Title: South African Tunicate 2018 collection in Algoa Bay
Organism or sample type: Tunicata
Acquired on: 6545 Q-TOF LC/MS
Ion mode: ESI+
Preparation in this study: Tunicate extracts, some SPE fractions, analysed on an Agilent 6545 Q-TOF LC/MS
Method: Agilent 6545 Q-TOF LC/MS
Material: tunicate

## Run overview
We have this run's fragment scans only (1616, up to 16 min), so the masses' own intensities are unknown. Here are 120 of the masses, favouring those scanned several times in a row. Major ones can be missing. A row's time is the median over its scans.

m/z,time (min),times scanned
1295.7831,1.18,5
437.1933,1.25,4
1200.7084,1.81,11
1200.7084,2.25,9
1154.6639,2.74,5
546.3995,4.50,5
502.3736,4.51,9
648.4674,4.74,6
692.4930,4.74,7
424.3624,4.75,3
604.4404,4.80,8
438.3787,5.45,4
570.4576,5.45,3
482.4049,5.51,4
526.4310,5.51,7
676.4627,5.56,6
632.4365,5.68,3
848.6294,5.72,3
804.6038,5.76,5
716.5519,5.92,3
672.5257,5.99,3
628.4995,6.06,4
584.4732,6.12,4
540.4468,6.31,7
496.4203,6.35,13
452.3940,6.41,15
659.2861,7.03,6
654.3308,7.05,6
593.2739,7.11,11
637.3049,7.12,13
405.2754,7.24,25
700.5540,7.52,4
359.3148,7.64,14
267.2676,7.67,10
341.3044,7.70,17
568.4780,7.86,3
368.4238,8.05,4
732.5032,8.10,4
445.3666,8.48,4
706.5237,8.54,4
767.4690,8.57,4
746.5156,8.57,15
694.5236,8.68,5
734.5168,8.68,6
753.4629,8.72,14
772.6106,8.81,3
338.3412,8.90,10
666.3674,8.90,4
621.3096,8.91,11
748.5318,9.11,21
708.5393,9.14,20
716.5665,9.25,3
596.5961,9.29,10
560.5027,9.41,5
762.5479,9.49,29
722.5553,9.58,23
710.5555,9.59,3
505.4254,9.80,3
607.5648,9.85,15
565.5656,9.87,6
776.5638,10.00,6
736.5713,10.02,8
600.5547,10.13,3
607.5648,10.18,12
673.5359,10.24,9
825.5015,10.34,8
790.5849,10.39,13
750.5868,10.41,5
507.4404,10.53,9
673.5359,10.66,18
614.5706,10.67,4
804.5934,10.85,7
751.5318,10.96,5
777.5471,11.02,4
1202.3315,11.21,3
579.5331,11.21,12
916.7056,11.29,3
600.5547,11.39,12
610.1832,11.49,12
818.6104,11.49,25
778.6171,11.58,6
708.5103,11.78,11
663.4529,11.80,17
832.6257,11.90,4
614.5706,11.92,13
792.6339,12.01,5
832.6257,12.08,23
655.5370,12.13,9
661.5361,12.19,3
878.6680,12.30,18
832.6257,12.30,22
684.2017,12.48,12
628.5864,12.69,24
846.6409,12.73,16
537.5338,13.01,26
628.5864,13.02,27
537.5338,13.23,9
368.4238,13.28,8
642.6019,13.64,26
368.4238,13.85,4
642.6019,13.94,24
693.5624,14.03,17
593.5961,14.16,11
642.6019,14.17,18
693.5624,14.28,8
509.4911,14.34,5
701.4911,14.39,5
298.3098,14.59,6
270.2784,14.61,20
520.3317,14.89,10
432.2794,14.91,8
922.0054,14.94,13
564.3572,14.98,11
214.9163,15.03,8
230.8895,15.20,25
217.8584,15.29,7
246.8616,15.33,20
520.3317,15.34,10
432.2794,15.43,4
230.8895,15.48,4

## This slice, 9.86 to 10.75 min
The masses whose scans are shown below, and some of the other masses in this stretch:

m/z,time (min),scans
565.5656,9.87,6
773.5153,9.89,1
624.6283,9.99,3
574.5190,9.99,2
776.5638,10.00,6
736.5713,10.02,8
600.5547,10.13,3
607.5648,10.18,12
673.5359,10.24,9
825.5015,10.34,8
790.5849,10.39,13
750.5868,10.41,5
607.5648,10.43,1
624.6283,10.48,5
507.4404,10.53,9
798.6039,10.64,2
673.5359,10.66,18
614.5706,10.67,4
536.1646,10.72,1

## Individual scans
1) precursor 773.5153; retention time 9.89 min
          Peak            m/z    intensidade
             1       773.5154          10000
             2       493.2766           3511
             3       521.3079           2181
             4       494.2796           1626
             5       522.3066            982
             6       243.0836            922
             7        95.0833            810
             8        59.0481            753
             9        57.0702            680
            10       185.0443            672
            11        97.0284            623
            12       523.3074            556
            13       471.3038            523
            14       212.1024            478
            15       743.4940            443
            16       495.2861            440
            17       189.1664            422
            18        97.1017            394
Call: Fragments with one fitting formula: 97.1017 C7H13+, 97.0284 C5H5O2+, 57.0702 C4H9+. Formula: undetermined. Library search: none.

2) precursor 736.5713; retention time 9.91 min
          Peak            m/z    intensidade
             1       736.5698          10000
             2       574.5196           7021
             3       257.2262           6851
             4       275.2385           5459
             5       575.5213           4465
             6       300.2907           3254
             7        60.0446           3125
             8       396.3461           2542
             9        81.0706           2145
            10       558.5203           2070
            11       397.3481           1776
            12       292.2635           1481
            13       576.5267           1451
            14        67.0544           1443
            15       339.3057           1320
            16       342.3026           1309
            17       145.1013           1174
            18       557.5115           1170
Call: Tentatively the lipid HexCer 37:4;O2 (C43H77NO8, [M+H]+).
Peaks: 60.0446 = C2H6NO+; 67.0544 = C5H7+; 81.0706 = C6H9+; 145.1013 = C11H13+; 257.2262 = C19H29+; 292.2635 = C19H34NO+; 300.2907 = C18H38NO2+; 339.3057 = C25H39+; 396.3461 = C24H46NO3+; 397.3481 = C28H45O+; 557.5115 = C34H69O5+; 574.5196 = C37H68NO3+; 736.5698 = precursor

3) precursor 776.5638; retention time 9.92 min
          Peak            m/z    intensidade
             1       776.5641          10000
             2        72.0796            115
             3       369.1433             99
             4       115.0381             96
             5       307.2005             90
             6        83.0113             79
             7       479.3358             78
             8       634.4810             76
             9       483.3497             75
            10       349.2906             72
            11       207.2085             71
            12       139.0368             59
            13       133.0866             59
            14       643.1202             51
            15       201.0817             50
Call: Ion formula probably C43H79NNaO9+. This scan alone may not settle the call.
Peaks: 115.0381 = C5H7O3+; 139.0368 = C5H8NaO3+; 349.2906 = C26H37+; 634.4810 = C41H64NO4+; 776.5641 = precursor

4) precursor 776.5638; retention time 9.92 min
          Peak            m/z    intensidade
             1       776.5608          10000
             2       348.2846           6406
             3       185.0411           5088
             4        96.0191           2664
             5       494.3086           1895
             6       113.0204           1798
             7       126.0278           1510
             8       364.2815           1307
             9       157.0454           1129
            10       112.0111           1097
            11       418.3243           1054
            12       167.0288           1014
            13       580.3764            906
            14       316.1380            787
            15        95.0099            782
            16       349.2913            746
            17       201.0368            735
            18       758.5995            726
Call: Ion formula probably C45H79NO7P+. This scan alone may not settle the call.

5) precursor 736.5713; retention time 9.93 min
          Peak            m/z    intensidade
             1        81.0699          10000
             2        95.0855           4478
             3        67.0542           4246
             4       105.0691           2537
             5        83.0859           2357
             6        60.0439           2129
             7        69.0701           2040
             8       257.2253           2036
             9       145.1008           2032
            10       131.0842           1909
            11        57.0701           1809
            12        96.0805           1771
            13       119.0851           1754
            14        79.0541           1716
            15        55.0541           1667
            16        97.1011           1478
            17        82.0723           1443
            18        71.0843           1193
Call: Probably HexCer 37:3;O3, C43H79NO9, as [M+H-H2O]+. This scan alone may not settle the call.
Peaks: 55.0541 = C4H7+; 57.0701 = C4H9+; 60.0439 = C2H6NO+; 67.0542 = C5H7+; 69.0701 = C5H9+; 79.0541 = C6H7+; 81.0699 = C6H9+; 83.0859 = C6H11+; 95.0855 = C7H11+; 96.0805 = C6H10N+; 97.1011 = C7H13+; 105.0691 = C8H9+; 119.0851 = C9H11+; 145.1008 = C11H13+; 257.2253 = C19H29+

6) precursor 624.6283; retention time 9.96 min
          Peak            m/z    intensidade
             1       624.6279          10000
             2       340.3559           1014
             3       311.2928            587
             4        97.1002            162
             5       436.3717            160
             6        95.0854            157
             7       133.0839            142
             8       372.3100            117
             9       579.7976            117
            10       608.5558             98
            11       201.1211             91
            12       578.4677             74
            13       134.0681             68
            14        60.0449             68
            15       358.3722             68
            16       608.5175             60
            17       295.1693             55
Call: Ion formula probably C40H82NO3+.
Peaks: 60.0449 = C2H6NO+; 95.0854 = C7H11+; 97.1002 = C7H13+; 311.2928 = C20H39O2+; 340.3559 = C22H46NO+; 624.6279 = precursor

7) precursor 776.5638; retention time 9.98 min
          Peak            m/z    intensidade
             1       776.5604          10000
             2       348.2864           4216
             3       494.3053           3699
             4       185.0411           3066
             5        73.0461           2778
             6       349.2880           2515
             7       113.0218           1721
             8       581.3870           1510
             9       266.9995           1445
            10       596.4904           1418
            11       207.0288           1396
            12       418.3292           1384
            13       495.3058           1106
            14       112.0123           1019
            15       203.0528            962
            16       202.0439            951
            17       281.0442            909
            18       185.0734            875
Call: Ion formula probably C45H79NO7P+. This scan alone may not settle the call.

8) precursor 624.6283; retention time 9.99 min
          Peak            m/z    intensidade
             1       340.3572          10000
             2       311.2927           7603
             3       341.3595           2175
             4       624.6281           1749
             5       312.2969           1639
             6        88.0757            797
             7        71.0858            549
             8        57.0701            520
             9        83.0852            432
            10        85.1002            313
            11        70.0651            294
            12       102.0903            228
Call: [M+H]+ of C40H81NO3; probably 2-[2-hydroxyethyl(octadecyl)amino]ethyl octadecanoate, CCCCCCCCCCCCCCCCCCN(CCO)CCOC(=O)CCCCCCCCCCCCCCCCC or a near isomer.
Peaks: 57.0701 = C4H9+; 71.0858 = C5H11+; 83.0852 = C6H11+; 88.0757 = C4H10NO+; 311.2927 = C20H39O2+; 340.3572 = C22H46NO+; 624.6281 = precursor

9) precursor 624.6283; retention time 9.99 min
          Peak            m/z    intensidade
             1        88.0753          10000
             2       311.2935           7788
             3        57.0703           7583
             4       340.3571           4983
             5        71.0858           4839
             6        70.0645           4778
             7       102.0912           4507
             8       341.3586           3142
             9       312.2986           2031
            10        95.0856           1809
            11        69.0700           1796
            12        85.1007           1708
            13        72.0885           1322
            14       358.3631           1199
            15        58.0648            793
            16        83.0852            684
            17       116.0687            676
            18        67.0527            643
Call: Ion C40H82NO3+, likely [M+H]+ of C40H81NO3; structure open. Class: Fatty Acyls.
Peaks: 57.0703 = C4H9+; 58.0648 = C3H8N+; 69.0700 = C5H9+; 70.0645 = C4H8N+; 71.0858 = C5H11+; 83.0852 = C6H11+; 85.1007 = C6H13+; 88.0753 = C4H10NO+; 95.0856 = C7H11+; 102.0912 = C5H12NO+; 311.2935 = C20H39O2+; 340.3571 = C22H46NO+
Chance of each structure for C40H81NO3 [M+H]+: 2-[2-hydroxyethyl(octadecyl)amino]ethyl octadecanoate, CCCCCCCCCCCCCCCCCCN(CCO)CCOC(=O)CCCCCCCCCCCCCCCCC: 0.48; other: 0.52

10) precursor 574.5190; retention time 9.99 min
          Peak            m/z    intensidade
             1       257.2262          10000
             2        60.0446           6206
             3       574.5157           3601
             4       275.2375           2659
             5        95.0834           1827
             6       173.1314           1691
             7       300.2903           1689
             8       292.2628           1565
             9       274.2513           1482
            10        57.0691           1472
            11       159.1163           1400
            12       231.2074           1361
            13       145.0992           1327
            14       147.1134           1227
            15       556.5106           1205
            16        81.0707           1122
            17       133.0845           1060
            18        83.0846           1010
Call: Composition C37H68NO3+; not identified further.
Peaks: 57.0691 = C4H9+; 60.0446 = C2H6NO+; 81.0707 = C6H9+; 83.0846 = C6H11+; 159.1163 = C12H15+; 173.1314 = C13H17+; 257.2262 = C19H29+; 274.2513 = C19H32N+; 275.2375 = C19H31O+; 292.2628 = C19H34NO+; 300.2903 = C18H38NO2+; 556.5106 = C37H66NO2+ (loss of H2O); 574.5157 = precursor

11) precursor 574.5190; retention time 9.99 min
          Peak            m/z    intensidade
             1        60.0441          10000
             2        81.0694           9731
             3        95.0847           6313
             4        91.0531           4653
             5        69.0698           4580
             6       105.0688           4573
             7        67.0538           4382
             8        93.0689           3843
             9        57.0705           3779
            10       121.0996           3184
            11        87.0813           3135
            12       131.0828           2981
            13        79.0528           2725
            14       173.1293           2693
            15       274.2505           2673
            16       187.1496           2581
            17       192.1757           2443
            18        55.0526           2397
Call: Composition C37H68NO3+; not identified further. This scan alone may not settle the call.
Peaks: 57.0705 = C4H9+; 60.0441 = C2H6NO+; 67.0538 = C5H7+; 69.0698 = C5H9+; 81.0694 = C6H9+; 87.0813 = C5H11O+; 93.0689 = C7H9+; 95.0847 = C7H11+

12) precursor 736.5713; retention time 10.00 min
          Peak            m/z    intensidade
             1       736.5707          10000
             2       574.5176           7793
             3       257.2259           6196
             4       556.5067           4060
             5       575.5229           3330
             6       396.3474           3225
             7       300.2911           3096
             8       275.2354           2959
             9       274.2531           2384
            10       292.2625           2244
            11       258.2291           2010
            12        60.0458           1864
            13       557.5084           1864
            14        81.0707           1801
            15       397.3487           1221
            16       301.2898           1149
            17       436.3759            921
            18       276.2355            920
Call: Probably HexCer 37:3;O3, C43H79NO9, as [M+H-H2O]+.
Peaks: 81.0707 = C6H9+; 257.2259 = C19H29+; 274.2531 = C19H32N+; 275.2354 = C19H31O+; 292.2625 = C19H34NO+; 300.2911 = C18H38NO2+; 301.2898 = C22H37+; 396.3474 = C24H46NO3+; 436.3759 = C27H50NO3+; 556.5067 = C37H66NO2+; 574.5176 = C37H68NO3+; 736.5707 = precursor

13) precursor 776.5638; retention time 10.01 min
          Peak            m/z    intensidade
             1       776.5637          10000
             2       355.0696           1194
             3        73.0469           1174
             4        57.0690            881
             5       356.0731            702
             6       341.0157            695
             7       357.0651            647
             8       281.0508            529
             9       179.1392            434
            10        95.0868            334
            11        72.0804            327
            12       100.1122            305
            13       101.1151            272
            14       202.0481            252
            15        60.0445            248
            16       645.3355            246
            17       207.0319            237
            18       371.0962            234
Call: Fragments with one fitting formula: 100.1122 C6H14N+, 72.0804 C4H10N+, 60.0445 C2H6NO+, 57.0690 C4H9+. Formula: undetermined. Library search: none.

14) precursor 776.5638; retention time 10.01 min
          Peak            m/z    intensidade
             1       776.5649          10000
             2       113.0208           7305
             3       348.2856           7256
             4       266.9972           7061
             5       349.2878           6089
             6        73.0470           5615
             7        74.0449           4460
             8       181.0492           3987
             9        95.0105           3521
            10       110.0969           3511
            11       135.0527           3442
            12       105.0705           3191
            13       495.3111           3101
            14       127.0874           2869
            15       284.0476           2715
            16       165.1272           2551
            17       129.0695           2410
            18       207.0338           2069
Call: Fragments with one fitting formula: 129.0695 C10H9+, 127.0874 C6H11N2O+, 110.0969 C7H12N+, 105.0705 C8H9+. Formula: undetermined. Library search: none.

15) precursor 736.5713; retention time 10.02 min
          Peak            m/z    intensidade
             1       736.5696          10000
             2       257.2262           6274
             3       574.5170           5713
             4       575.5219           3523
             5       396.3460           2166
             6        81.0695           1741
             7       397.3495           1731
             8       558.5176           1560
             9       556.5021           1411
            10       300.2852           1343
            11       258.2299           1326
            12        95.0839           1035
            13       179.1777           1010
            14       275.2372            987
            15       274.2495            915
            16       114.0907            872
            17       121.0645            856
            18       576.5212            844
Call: Probably HexCer 37:3;O3, C43H79NO9, as [M+H-H2O]+.
Peaks: 81.0695 = C6H9+; 114.0907 = C6H12NO+; 121.0645 = C8H9O+; 257.2262 = C19H29+; 275.2372 = C19H31O+; 396.3460 = C24H46NO3+; 556.5021 = C41H64+•; 558.5176 = C41H66+•; 574.5170 = C37H68NO3+; 575.5219 = C34H71O6+; 736.5696 = precursor

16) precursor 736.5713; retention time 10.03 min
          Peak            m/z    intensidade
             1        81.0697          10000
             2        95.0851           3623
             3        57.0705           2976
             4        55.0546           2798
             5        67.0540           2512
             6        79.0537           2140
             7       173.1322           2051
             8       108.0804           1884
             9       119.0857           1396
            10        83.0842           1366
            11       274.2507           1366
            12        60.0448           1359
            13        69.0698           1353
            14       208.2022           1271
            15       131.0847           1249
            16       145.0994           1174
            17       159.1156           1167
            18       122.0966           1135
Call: Probably HexCer 37:3;O3, C43H79NO9, as [M+H-H2O]+. This scan alone may not settle the call.
Peaks: 55.0546 = C4H7+; 57.0705 = C4H9+; 60.0448 = C2H6NO+; 67.0540 = C5H7+; 69.0698 = C5H9+; 79.0537 = C6H7+; 81.0697 = C6H9+; 95.0851 = C7H11+; 108.0804 = C7H10N+; 119.0857 = C9H11+; 122.0966 = C8H12N+; 131.0847 = C10H11+; 173.1322 = C13H17+

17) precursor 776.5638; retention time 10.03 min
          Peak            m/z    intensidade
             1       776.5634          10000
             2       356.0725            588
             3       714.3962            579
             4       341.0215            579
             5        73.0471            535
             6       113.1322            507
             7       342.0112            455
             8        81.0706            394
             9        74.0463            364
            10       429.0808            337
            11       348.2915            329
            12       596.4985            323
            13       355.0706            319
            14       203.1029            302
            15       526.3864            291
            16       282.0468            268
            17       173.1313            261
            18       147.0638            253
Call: Ion formula probably C45H79NO7P+. This scan alone may not settle the call.

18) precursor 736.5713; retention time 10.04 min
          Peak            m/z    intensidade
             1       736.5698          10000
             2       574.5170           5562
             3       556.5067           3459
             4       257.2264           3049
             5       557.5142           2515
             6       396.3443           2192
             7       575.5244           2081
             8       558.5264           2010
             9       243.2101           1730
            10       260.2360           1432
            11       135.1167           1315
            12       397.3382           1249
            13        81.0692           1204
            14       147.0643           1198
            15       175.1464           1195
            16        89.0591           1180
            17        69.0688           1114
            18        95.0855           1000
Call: Tentatively the lipid HexCer 37:4;O2 (C43H77NO8, [M+H]+).
Peaks: 81.0692 = C6H9+; 95.0855 = C7H11+; 135.1167 = C10H15+; 147.0643 = C6H11O4+; 243.2101 = C18H27+; 257.2264 = C19H29+; 260.2360 = C18H30N+; 556.5067 = C37H66NO2+; 557.5142 = C34H69O5+; 558.5264 = C37H68NO2+; 574.5170 = C37H68NO3+; 575.5244 = C34H71O6+; 736.5698 = precursor

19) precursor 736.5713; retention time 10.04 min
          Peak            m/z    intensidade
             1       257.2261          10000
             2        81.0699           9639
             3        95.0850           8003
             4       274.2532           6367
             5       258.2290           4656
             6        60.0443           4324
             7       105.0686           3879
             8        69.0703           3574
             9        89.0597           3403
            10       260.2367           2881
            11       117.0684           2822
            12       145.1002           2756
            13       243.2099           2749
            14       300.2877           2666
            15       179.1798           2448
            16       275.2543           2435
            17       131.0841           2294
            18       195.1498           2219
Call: Probably HexCer 37:3;O3, C43H79NO9, as [M+H-H2O]+. This scan alone may not settle the call.
Peaks: 60.0443 = C2H6NO+; 69.0703 = C5H9+; 81.0699 = C6H9+; 95.0850 = C7H11+; 145.1002 = C11H13+; 179.1798 = C13H23+; 243.2099 = C18H27+; 257.2261 = C19H29+; 260.2367 = C18H30N+; 274.2532 = C19H32N+

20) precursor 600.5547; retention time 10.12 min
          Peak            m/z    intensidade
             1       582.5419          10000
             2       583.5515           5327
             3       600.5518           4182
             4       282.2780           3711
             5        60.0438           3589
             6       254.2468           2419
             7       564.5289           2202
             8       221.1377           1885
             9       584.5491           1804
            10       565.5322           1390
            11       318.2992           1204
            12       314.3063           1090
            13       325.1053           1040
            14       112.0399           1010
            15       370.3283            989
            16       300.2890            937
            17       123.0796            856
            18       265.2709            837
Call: Ion C36H74NO5+, likely [M+H]+ of C36H73NO5; structure open. Class: Sphingolipids.
Peaks: 60.0438 = C2H6NO+; 112.0399 = C5H6NO2+; 123.0796 = C8H11O+; 254.2468 = C16H32NO+; 282.2780 = C18H36NO+; 300.2890 = C18H38NO2+; 314.3063 = C19H40NO2+; 318.2992 = C18H40NO3+; 582.5419 = C36H72NO4+ (loss of H2O); 600.5518 = precursor

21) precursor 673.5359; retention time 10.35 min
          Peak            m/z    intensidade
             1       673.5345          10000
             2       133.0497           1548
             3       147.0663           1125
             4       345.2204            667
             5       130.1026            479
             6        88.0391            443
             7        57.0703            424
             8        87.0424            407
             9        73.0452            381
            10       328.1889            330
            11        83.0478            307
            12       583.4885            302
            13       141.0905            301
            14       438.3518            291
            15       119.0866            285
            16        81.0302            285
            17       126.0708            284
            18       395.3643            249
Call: Fragments with one fitting formula: 88.0391 C3H6NO2+, 57.0703 C4H9+. Formula: undetermined. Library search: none.

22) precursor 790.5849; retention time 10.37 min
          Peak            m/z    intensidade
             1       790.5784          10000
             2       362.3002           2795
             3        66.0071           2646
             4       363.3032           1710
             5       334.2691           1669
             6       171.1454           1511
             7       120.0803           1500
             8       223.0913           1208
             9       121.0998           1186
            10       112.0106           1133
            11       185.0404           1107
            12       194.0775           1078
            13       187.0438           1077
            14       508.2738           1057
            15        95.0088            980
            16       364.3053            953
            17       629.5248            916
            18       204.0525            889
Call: Ion formula probably C44H81NNaO9+. This scan alone may not settle the call.

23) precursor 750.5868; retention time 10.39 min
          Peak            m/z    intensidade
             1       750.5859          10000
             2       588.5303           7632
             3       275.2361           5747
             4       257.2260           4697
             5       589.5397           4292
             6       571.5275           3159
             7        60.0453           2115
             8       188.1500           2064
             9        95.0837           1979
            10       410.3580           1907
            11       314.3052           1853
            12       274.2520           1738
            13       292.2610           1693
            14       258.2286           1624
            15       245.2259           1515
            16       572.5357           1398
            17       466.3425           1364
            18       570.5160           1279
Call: Ion formula probably C44H80NO8+.
Peaks: 60.0453 = C2H6NO+; 245.2259 = C18H29+; 257.2260 = C19H29+; 274.2520 = C19H32N+; 275.2361 = C19H31O+; 314.3052 = C19H40NO2+; 570.5160 = C42H66+•; 571.5275 = C35H71O5+; 589.5397 = C35H73O6+; 750.5859 = precursor

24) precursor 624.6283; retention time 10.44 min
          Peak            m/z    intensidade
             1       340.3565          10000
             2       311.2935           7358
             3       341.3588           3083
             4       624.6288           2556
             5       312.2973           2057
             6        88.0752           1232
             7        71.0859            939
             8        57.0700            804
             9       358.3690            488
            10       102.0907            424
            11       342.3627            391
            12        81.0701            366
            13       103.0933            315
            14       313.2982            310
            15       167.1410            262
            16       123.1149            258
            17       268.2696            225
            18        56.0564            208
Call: [M+H]+ of C40H81NO3; probably 2-[2-hydroxyethyl(octadecyl)amino]ethyl octadecanoate, CCCCCCCCCCCCCCCCCCN(CCO)CCOC(=O)CCCCCCCCCCCCCCCCC or a near isomer.
Peaks: 57.0700 = C4H9+; 71.0859 = C5H11+; 88.0752 = C4H10NO+; 102.0907 = C5H12NO+; 311.2935 = C20H39O2+; 340.3565 = C22H46NO+; 358.3690 = C22H48NO2+; 624.6288 = precursor

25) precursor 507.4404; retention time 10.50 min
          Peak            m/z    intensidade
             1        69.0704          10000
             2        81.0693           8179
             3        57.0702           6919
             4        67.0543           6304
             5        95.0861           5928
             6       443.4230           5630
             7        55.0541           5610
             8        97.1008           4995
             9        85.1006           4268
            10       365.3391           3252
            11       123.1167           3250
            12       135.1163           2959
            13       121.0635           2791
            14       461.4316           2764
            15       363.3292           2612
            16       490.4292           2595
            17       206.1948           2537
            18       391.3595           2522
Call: Composition C32H59O4+; not identified further. This scan alone may not settle the call.
Peaks: 55.0541 = C4H7+; 57.0702 = C4H9+; 67.0543 = C5H7+; 69.0704 = C5H9+; 81.0693 = C6H9+; 85.1006 = C6H13+; 95.0861 = C7H11+; 97.1008 = C7H13+; 123.1167 = C9H15+; 135.1163 = C10H15+; 365.3391 = C24H45O2+; 443.4230 = C31H55O+ (loss of CH2O2 + H2O)

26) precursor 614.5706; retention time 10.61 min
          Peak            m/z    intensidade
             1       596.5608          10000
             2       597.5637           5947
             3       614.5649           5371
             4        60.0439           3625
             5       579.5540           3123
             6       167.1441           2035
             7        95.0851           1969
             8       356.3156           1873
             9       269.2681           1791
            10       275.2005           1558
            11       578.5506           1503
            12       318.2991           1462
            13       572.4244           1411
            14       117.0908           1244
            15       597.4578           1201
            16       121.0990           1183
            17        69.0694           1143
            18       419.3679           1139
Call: Mass differences fit H2O to 596.5608, 2 H2O to 578.5506. Fragments with one fitting formula: 95.0851 C7H11+, 69.0694 C5H9+, 60.0439 C2H6NO+. Formula: undetermined. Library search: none.

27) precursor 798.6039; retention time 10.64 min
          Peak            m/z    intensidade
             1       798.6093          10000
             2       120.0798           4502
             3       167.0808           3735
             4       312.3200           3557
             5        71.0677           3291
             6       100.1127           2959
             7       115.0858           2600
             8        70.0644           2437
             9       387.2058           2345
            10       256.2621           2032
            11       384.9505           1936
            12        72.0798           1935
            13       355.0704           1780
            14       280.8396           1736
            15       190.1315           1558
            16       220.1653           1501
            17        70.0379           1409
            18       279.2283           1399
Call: Fragments with one fitting formula: 120.0798 C8H10N+, 115.0858 C5H11N2O+, 100.1127 C6H14N+, 72.0798 C4H10N+, 70.0644 C4H8N+. Commonly read as 120.0798 (phenylalanine immonium), 70.0644 (proline immonium), though other structures fit. Formula: undetermined. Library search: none.

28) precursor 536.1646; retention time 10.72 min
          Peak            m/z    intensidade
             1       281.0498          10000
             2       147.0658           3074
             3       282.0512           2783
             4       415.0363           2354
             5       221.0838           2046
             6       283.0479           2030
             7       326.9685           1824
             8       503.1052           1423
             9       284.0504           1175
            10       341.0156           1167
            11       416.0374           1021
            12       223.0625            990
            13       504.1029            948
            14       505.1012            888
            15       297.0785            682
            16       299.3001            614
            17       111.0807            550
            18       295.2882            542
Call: Reads as siloxane background ion.

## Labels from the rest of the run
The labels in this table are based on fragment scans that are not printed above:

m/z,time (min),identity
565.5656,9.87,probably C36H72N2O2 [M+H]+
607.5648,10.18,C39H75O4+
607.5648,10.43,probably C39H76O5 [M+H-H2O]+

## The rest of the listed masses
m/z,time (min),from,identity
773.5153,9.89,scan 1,unknown
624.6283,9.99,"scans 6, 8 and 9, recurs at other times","likely 2-[2-hydroxyethyl(octadecyl)amino]ethyl octadecanoate or an isomer, C40H81NO3 [M+H]+, usually a lab contaminant (perhaps background, or a peak's tail)"
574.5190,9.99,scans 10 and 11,C37H68NO3+
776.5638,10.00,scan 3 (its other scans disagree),tentatively C43H79NNaO9+
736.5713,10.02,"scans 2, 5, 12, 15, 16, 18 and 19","likely HexCer 37:3;O3, C43H79NO9 [M+H-H2O]+"
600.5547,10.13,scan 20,probably C36H73NO5 [M+H]+
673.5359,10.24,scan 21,unknown
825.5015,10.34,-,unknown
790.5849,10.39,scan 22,tentatively C44H81NNaO9+
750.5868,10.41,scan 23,tentatively C44H80NO8+
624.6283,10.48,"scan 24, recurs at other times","likely 2-[2-hydroxyethyl(octadecyl)amino]ethyl octadecanoate or an isomer, C40H81NO3 [M+H]+, usually a lab contaminant (perhaps background, or a peak's tail)"
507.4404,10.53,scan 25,probably C32H59O4+
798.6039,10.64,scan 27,unknown
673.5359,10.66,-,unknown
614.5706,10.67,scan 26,unknown
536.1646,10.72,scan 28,probably a siloxane background ion